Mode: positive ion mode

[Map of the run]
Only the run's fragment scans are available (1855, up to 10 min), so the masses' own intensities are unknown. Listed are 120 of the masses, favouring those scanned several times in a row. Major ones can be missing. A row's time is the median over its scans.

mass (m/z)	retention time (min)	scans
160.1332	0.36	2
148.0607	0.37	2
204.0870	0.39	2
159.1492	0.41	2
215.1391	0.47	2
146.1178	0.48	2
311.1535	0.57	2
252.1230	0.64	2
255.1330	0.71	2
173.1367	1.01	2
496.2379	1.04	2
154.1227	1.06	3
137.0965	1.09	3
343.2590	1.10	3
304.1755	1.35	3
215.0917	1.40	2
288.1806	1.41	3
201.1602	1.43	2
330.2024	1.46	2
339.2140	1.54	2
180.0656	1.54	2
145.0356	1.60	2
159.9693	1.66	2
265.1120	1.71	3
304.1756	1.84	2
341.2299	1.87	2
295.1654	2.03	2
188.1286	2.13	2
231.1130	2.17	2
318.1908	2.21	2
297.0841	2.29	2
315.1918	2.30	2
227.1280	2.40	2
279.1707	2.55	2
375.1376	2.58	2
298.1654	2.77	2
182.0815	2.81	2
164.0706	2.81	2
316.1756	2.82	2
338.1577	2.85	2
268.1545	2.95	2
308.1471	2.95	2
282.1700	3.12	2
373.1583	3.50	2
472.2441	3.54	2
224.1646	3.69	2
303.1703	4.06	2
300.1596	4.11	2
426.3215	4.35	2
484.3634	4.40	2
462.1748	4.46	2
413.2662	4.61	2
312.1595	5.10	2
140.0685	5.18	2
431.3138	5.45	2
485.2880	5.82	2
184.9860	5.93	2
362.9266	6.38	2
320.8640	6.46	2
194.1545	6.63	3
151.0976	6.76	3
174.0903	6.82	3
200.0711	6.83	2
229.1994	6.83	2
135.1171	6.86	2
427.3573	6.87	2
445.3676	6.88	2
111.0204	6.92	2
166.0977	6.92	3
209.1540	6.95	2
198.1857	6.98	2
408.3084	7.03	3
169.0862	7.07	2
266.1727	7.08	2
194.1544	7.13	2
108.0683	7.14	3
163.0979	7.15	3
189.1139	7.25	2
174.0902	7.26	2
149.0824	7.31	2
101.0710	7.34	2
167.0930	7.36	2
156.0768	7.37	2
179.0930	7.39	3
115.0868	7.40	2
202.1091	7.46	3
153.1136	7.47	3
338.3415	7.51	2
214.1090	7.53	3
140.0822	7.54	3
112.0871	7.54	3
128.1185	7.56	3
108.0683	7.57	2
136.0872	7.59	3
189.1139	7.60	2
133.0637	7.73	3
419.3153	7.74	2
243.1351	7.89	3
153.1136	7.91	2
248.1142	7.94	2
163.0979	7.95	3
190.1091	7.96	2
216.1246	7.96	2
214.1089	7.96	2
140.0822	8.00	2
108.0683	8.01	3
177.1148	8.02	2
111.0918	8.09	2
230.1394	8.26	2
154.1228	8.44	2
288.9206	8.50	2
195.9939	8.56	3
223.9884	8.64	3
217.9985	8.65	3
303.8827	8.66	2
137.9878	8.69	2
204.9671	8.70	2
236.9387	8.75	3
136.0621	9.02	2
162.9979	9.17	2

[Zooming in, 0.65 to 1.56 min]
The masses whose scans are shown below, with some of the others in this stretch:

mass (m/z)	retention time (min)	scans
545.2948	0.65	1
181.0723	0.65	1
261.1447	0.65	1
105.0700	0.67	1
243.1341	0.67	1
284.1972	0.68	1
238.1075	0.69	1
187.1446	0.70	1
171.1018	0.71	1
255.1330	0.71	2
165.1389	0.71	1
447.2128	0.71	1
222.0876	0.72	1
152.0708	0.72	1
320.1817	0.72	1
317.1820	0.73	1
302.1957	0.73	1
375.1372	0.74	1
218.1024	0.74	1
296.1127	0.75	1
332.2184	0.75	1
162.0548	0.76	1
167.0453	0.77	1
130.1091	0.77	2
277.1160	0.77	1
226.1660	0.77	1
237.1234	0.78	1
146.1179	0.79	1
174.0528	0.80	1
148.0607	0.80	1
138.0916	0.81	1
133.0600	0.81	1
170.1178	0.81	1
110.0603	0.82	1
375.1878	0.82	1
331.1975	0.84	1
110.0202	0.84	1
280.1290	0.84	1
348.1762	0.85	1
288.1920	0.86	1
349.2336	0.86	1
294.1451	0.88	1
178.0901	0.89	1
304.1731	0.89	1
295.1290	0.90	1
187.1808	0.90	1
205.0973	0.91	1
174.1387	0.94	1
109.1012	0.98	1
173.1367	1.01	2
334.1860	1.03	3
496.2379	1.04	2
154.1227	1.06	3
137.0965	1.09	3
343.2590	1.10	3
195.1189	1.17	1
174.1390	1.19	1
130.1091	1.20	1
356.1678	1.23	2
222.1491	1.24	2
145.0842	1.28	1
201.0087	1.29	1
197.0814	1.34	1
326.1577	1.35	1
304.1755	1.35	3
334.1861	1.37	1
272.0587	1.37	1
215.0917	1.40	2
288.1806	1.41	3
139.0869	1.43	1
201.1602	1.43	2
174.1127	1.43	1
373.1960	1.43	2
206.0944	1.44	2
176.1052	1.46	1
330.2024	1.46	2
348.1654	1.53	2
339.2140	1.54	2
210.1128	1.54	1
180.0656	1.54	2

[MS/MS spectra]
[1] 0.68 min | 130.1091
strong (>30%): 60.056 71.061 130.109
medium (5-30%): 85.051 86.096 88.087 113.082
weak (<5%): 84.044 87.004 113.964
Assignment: C4H12N5+; most likely C4H11N5 as [M+H]+. No structure assigned. Class: Organonitrogen compounds.

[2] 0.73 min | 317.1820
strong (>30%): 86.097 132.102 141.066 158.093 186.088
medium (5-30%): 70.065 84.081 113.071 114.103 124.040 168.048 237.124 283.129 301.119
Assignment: C13H25N4O5+; most likely C13H24N4O5 as [M+H]+. No structure assigned. Class: Polypeptides.
Structure candidates for C13H24N4O5 [M+H]+, most likely first: Asn-Ala-Ile, CCC(C)C(NC(=O)C(C)NC(=O)C(N)CC(N)=O)C(=O)O: 0.11; Asn-Ala-Leu, CC(C)CC(NC(=O)C(C)NC(=O)C(N)CC(N)=O)C(=O)O: 0.11; other: 0.78

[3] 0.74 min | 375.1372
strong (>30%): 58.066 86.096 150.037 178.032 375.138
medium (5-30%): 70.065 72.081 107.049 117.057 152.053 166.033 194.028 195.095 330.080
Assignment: Neutral losses: C2H7N to 330.080. Assigned product ions: 178.032 C9H8NOS+, 58.066 C3H8N+. C19H23N2O4S+; most likely C19H22N2O4S as [M+H]+. No structure assigned. Class: Benzothiazepines.
Structure candidates for C19H22N2O4S [M+H]+, most likely first: CN(C)CCN1C(=O)C(O)C(c2ccc(O)cc2)S(=O)c2ccccc21 (in silico): 0.13; other: 0.87

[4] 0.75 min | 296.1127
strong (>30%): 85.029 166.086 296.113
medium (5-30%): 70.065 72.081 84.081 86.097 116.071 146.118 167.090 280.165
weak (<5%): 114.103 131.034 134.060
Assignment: Tentative composition C14H18NO6+.

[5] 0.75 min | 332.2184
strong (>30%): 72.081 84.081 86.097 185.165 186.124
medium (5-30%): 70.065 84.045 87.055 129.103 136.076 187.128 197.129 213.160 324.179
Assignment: Assigned product ions: 186.124 C8H16N3O2+, 185.165 C10H21N2O+, 86.097 C5H12N+, 72.081 C4H10N+. C15H30N3O5+; most likely C15H29N3O5 as [M+H]+. No structure assigned.
Structure candidates for C15H29N3O5 [M+H]+, most likely first: Leu-Val-Thr, CC(C)CC(N)C(=O)NC(C(=O)NC(C(=O)O)C(C)O)C(C)C: 0.08; Ile-Val-Thr, CCC(C)C(N)C(=O)NC(C(=O)NC(C(=O)O)C(C)O)C(C)C: 0.03; other: 0.89

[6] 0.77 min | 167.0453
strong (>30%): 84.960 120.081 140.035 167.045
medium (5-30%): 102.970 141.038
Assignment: Neutral losses: HCN to 140.035. C7H7N2O3+; most likely C7H6N2O3 as [M+H]+. No structure assigned.

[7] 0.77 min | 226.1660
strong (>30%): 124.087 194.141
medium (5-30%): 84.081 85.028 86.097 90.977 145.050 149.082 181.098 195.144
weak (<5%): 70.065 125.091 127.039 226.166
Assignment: Neutral losses: CH4O to 194.141. C10H20N5O+; most likely C10H19N5O as [M+H]+. No structure assigned.

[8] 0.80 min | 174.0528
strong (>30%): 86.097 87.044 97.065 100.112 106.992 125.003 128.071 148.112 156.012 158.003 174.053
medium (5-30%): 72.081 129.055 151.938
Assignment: The ion is C8H9NNaO2+. Another ion of the same compound would help confirm this. Much of the strong signal is not assigned to this ion.

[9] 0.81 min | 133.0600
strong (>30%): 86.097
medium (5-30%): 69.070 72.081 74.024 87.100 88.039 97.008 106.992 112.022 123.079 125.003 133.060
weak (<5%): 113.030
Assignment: By mass alone: 88.039 C3H6NO2+, 74.024 C2H4NO2+. Formula: undetermined. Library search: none.

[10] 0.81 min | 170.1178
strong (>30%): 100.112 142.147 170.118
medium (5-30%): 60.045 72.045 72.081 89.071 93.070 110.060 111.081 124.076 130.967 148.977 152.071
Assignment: Neutral losses: C2H6O to 124.076. Fragments: 124.076 C7H10NO+, 111.081 C7H11O+, 100.112 C6H14N+. Tentative composition C9H16NO2+.

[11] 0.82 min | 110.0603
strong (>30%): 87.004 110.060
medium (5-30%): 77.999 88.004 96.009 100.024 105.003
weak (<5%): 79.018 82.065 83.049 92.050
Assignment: The ion is C6H8NO+. May be an in-source fragment. Much of the strong signal is not assigned to this ion.

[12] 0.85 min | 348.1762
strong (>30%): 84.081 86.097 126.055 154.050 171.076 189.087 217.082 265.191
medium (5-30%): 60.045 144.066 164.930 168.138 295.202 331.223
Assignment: C14H26N3O7+; most likely C14H25N3O7 as [M+H]+. No structure assigned. This scan alone may not settle the call.
Structure candidates for C14H25N3O7 [M+H]+, most likely first: Ser-Glu-Leu, CC(C)CC(NC(=O)C(CCC(=O)O)NC(=O)C(N)CO)C(=O)O: 0.19; Ser-Glu-Ile, CCC(C)C(NC(=O)C(CCC(=O)O)NC(=O)C(N)CO)C(=O)O: 0.06; other: 0.75

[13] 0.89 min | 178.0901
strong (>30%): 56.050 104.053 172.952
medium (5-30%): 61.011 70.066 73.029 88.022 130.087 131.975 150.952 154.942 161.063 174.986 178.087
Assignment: Neutral losses: NH3 to 161.063. Fragment formulas: 104.053 C4H10NS+, 56.050 C3H6N+. Likely Methionine ethyl ester, CCOC(=O)C(N)CCSC (C7H15NO2S, [M+H]+). Class: Carboxylic acids and derivatives.
Structure candidates for C7H15NO2S [M+H]+, most likely first: Methionine ethyl ester, CCOC(=O)C(N)CCSC: 0.83; other: 0.17

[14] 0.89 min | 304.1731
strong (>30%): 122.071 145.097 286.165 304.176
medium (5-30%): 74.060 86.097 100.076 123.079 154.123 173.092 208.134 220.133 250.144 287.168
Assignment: By mass alone: 154.123 C9H16NO+, 145.097 C6H13N2O2+, 122.071 C6H8N3+, 86.097 C5H12N+, 74.060 C3H8NO+. Formula: undetermined. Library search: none.

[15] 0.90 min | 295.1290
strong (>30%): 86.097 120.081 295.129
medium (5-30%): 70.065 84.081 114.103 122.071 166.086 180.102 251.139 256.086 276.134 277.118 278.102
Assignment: Fragments: 278.102 C14H16NO5+, 251.139 C13H19N2O3+, 180.102 C10H14NO2+, 120.081 C8H10N+, 86.097 C5H12N+, 84.081 C5H10N+. C14H19N2O5+; most likely C14H18N2O5 as [M+H]+. No structure assigned. Class: Carboxylic acids and derivatives.
Structure candidates for C14H18N2O5 [M+H]+, most likely first: Aspartame, COC(=O)C(Cc1ccccc1)NC(=O)C(N)CC(=O)O: 0.20; Glutamylphenylalanine, NC(CCC(=O)NC(Cc1ccccc1)C(=O)O)C(=O)O: 0.07; 4-amino-4-[(1-carboxy-2-phenylethyl)carbamoyl]butanoic acid, NC(CCC(=O)O)C(=O)NC(Cc1ccccc1)C(=O)O: 0.05; other: 0.68

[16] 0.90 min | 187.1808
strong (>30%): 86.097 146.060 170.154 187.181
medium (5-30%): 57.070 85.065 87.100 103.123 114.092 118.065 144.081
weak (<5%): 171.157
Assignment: The ion is C10H23N2O+. Class: Carboximidic acids and derivatives.

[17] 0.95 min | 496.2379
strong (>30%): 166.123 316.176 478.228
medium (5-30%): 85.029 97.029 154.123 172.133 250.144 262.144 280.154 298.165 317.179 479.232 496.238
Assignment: C21H38NO12+; most likely C21H37NO12 as [M+H]+. No structure assigned. Class: Organooxygen compounds.

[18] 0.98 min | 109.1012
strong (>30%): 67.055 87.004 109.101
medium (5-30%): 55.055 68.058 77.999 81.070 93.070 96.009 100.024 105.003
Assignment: Fragments: 81.070 C6H9+, 67.055 C5H7+. The ion is C8H13+.

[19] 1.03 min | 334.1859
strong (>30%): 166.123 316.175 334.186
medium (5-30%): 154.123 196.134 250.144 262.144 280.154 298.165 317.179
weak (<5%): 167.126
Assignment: C15H28NO7+; most likely C15H27NO7 as [M+H]+. No structure assigned.

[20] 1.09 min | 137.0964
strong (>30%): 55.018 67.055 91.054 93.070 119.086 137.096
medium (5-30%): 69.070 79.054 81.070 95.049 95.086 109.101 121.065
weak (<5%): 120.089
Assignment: Peaks explained: 119.086 C9H11+, 93.070 C7H9+, 91.054 C7H7+, 55.018 C3H3O+. The ion is C9H13O+.

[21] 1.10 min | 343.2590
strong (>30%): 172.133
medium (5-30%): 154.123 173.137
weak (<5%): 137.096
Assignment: The ion is C18H35N2O4+. Class: Carboxylic acids and derivatives.

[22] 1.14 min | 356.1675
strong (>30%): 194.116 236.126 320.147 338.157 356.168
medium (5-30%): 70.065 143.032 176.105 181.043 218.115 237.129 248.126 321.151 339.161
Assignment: C15H27NNaO7+; most likely C15H27NO7 as [M+Na]+. No structure assigned.

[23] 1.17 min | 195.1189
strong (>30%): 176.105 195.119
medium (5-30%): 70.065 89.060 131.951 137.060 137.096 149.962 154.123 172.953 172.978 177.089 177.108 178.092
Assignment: Likely gabapentin, NCC1(CC(=O)O)CCCCC1 (C9H17NO2, [M+Na]+). The selected precursor is its M+1 isotope peak.

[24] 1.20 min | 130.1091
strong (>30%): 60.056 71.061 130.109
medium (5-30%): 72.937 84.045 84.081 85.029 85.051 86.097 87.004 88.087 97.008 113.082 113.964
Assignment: C4H12N5+; most likely C4H11N5 as [M+H]+. No structure assigned. Class: Organonitrogen compounds.

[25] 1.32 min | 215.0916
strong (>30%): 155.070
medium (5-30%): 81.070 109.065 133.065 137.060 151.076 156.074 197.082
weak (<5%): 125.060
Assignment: C10H15O5+; most likely C10H14O5 as [M+H]+. No structure assigned.

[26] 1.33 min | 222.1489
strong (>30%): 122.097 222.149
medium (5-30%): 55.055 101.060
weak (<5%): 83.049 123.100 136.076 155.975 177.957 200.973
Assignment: The ion is C13H20NO2+.
Structure candidates for C13H20NO2 [M]+, most likely first: Cc1cc(C)[n+](CCCCC(=O)O)c(C)c1 (in silico): 0.14; other: 0.86

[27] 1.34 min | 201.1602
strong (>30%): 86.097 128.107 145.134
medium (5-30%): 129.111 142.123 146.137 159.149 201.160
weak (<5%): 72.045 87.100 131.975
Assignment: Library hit: CCC(=O)NCCCCCNC(C)=O; C10H20N2O2; [M+H]+.

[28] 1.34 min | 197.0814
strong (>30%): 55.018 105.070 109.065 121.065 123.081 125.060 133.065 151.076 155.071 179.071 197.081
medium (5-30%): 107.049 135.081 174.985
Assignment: Elutes with scan 25, and the two masses fit one molecule, C10H14O5, as [M+H]+ there and [M+H-H2O]+ here. So this ion is probably C10H13O4+.

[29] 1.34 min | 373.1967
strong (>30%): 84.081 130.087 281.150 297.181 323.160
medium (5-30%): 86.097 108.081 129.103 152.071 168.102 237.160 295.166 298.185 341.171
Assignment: Neutral losses: CH4O to 341.171. Tentative composition C17H29N2O7+.

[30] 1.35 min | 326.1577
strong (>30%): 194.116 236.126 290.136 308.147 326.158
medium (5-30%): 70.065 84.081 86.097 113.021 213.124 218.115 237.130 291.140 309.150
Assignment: C14H25NNaO6+; most likely C14H25NO6 as [M+Na]+. No structure assigned.
Structure candidates for C14H25NO6 [M+Na]+, most likely first: CC(C)CC1CC(=O)N(CC2(O)OCC(O)C(O)C2O)C1: 0.29; other: 0.71

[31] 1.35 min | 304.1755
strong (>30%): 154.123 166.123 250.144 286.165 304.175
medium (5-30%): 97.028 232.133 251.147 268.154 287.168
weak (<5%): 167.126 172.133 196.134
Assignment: Appears at about the same time as scan 30, and together they fit one molecule, C14H25NO6, as [M+Na]+ there and [M+H]+ here. The ion is then C14H26NO6+.
Structure candidates for C14H25NO6 [M+H]+, most likely first: O=C(O)CC1(CNCC2(O)OCC(O)C2O)CCCCC1 (in silico): 0.14; CC(C)CC1CC(=O)N(CC2(O)OCC(O)C(O)C2O)C1: 0.03; other: 0.83

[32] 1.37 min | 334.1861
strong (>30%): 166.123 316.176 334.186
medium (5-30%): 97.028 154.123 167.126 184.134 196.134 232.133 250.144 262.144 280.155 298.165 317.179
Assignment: C15H28NO7+; most likely C15H27NO7 as [M+H]+. No structure assigned.

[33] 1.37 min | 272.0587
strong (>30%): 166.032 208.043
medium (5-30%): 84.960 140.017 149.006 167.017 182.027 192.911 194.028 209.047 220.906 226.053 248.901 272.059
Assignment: C11H14NO5S+; most likely C11H13NO5S as [M+H]+. No structure assigned.
Structure candidates for C11H13NO5S [M+H]+, most likely first: CC(=O)Nc1ccc(O)c(SCC(O)C(=O)O)c1 (in silico): 0.22; other: 0.78

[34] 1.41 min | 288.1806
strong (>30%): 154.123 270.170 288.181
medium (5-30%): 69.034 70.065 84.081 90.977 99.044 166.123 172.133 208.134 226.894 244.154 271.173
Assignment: C14H26NO5+; most likely C14H25NO5 as [M+H]+. No structure assigned.

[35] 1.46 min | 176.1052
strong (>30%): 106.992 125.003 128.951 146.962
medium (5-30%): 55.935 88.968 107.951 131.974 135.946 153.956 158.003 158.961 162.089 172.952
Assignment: Formula: undetermined. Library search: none.

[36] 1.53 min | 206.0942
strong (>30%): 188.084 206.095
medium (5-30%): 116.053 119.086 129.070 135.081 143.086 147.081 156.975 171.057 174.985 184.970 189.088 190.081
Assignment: Neutral losses: H2O to 188.084, H2O + NH3 to 171.057. Tentative composition C9H17ClNO2+.

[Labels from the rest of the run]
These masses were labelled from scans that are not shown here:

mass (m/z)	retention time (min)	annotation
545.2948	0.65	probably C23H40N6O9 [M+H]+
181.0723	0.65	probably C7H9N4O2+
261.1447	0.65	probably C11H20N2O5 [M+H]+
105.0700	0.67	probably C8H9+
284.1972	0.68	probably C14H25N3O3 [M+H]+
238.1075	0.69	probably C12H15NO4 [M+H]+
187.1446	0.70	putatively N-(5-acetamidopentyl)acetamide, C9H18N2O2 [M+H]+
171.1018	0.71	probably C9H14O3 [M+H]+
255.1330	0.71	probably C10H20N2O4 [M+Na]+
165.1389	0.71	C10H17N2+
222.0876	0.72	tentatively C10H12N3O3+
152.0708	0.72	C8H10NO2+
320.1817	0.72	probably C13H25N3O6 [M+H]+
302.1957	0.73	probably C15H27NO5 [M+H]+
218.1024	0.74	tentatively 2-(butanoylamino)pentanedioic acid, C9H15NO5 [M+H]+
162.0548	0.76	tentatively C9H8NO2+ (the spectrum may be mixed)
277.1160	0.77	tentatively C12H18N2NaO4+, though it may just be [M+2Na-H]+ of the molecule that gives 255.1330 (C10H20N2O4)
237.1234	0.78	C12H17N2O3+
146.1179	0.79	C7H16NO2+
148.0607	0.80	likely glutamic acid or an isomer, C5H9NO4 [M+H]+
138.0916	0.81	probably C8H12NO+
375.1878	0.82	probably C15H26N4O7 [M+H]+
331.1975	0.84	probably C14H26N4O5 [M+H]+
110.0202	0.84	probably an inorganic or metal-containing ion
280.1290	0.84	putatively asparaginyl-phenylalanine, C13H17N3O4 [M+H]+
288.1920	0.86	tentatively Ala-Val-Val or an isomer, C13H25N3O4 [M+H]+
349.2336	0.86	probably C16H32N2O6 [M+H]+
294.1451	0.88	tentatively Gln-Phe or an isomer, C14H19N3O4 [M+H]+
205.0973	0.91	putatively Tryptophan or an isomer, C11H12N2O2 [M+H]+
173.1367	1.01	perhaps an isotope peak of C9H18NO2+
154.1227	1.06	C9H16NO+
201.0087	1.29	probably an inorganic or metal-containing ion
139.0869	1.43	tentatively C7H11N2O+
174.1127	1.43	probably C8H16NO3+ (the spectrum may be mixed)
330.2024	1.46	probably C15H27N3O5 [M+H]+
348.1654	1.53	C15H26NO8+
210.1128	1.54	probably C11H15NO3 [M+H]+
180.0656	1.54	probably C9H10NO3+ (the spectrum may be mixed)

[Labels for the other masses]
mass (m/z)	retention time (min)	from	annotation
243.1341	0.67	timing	probably [M+H-H2O]+ of the molecule that gives 261.1447 (C11H20N2O5)
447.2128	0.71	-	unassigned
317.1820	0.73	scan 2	probably C13H24N4O5 [M+H]+
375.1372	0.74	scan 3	probably C19H22N2O4S [M+H]+
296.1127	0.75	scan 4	tentatively C14H18NO6+
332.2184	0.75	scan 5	probably C15H29N3O5 [M+H]+
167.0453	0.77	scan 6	probably C7H6N2O3 [M+H]+
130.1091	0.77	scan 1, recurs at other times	probably C4H11N5 [M+H]+ (perhaps background, or a peak's tail)
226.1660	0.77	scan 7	probably C10H19N5O [M+H]+
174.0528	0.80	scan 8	probably C8H9NNaO2+ (the spectrum may be mixed)
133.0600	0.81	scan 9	unassigned
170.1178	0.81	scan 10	tentatively C9H16NO2+
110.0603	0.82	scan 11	probably C6H8NO+ (the spectrum may be mixed)
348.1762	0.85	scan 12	probably C14H25N3O7 [M+H]+
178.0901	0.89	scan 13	likely Methionine ethyl ester, C7H15NO2S [M+H]+
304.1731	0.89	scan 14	unassigned
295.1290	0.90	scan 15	probably C14H18N2O5 [M+H]+
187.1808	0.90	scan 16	C10H23N2O+
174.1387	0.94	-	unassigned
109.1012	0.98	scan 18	C8H13+
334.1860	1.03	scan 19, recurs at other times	probably C15H27NO7 [M+H]+ (perhaps background, or a peak's tail)
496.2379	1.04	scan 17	probably C21H37NO12 [M+H]+
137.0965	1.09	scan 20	C9H13O+
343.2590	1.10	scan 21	C18H35N2O4+
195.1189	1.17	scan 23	perhaps an isotope peak of C9H17NNaO2+
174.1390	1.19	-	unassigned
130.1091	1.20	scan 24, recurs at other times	probably C4H11N5 [M+H]+ (perhaps background, or a peak's tail)
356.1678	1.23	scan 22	probably C15H27NO7 [M+Na]+
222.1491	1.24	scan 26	C13H20NO2+
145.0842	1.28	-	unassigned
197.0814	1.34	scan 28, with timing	probably [M+H-H2O]+ of the molecule that gives 215.0917 (C10H14O5)
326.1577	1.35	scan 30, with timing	probably [M+Na]+ of the molecule that gives 304.1755 (C14H25NO6)
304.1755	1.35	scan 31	probably C14H25NO6 [M+H]+
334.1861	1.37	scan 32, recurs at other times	probably C15H27NO7 [M+H]+ (perhaps background, or a peak's tail)
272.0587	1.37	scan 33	probably C11H13NO5S [M+H]+
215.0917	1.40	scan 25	probably C10H14O5 [M+H]+
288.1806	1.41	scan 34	probably C14H25NO5 [M+H]+
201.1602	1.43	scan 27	putatively CCC(=O)NCCCCCNC(C)=O, C10H20N2O2 [M+H]+
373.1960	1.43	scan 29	tentatively C17H29N2O7+
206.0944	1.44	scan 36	tentatively C9H17ClNO2+
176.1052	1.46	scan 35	unassigned
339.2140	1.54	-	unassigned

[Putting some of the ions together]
- At 0.65 min, 2 masses probably come from one molecule, C11H20N2O5: 261.1447 [M+H]+ and 243.1341 [M+H-H2O]+.
- At 1.35 min, 2 masses probably come from one molecule, C14H25NO6: 304.1755 [M+H]+ and 326.1577 [M+Na]+.
- At 1.40 min, 2 masses probably come from one molecule, C10H14O5: 215.0917 [M+H]+ and 197.0814 [M+H-H2O]+.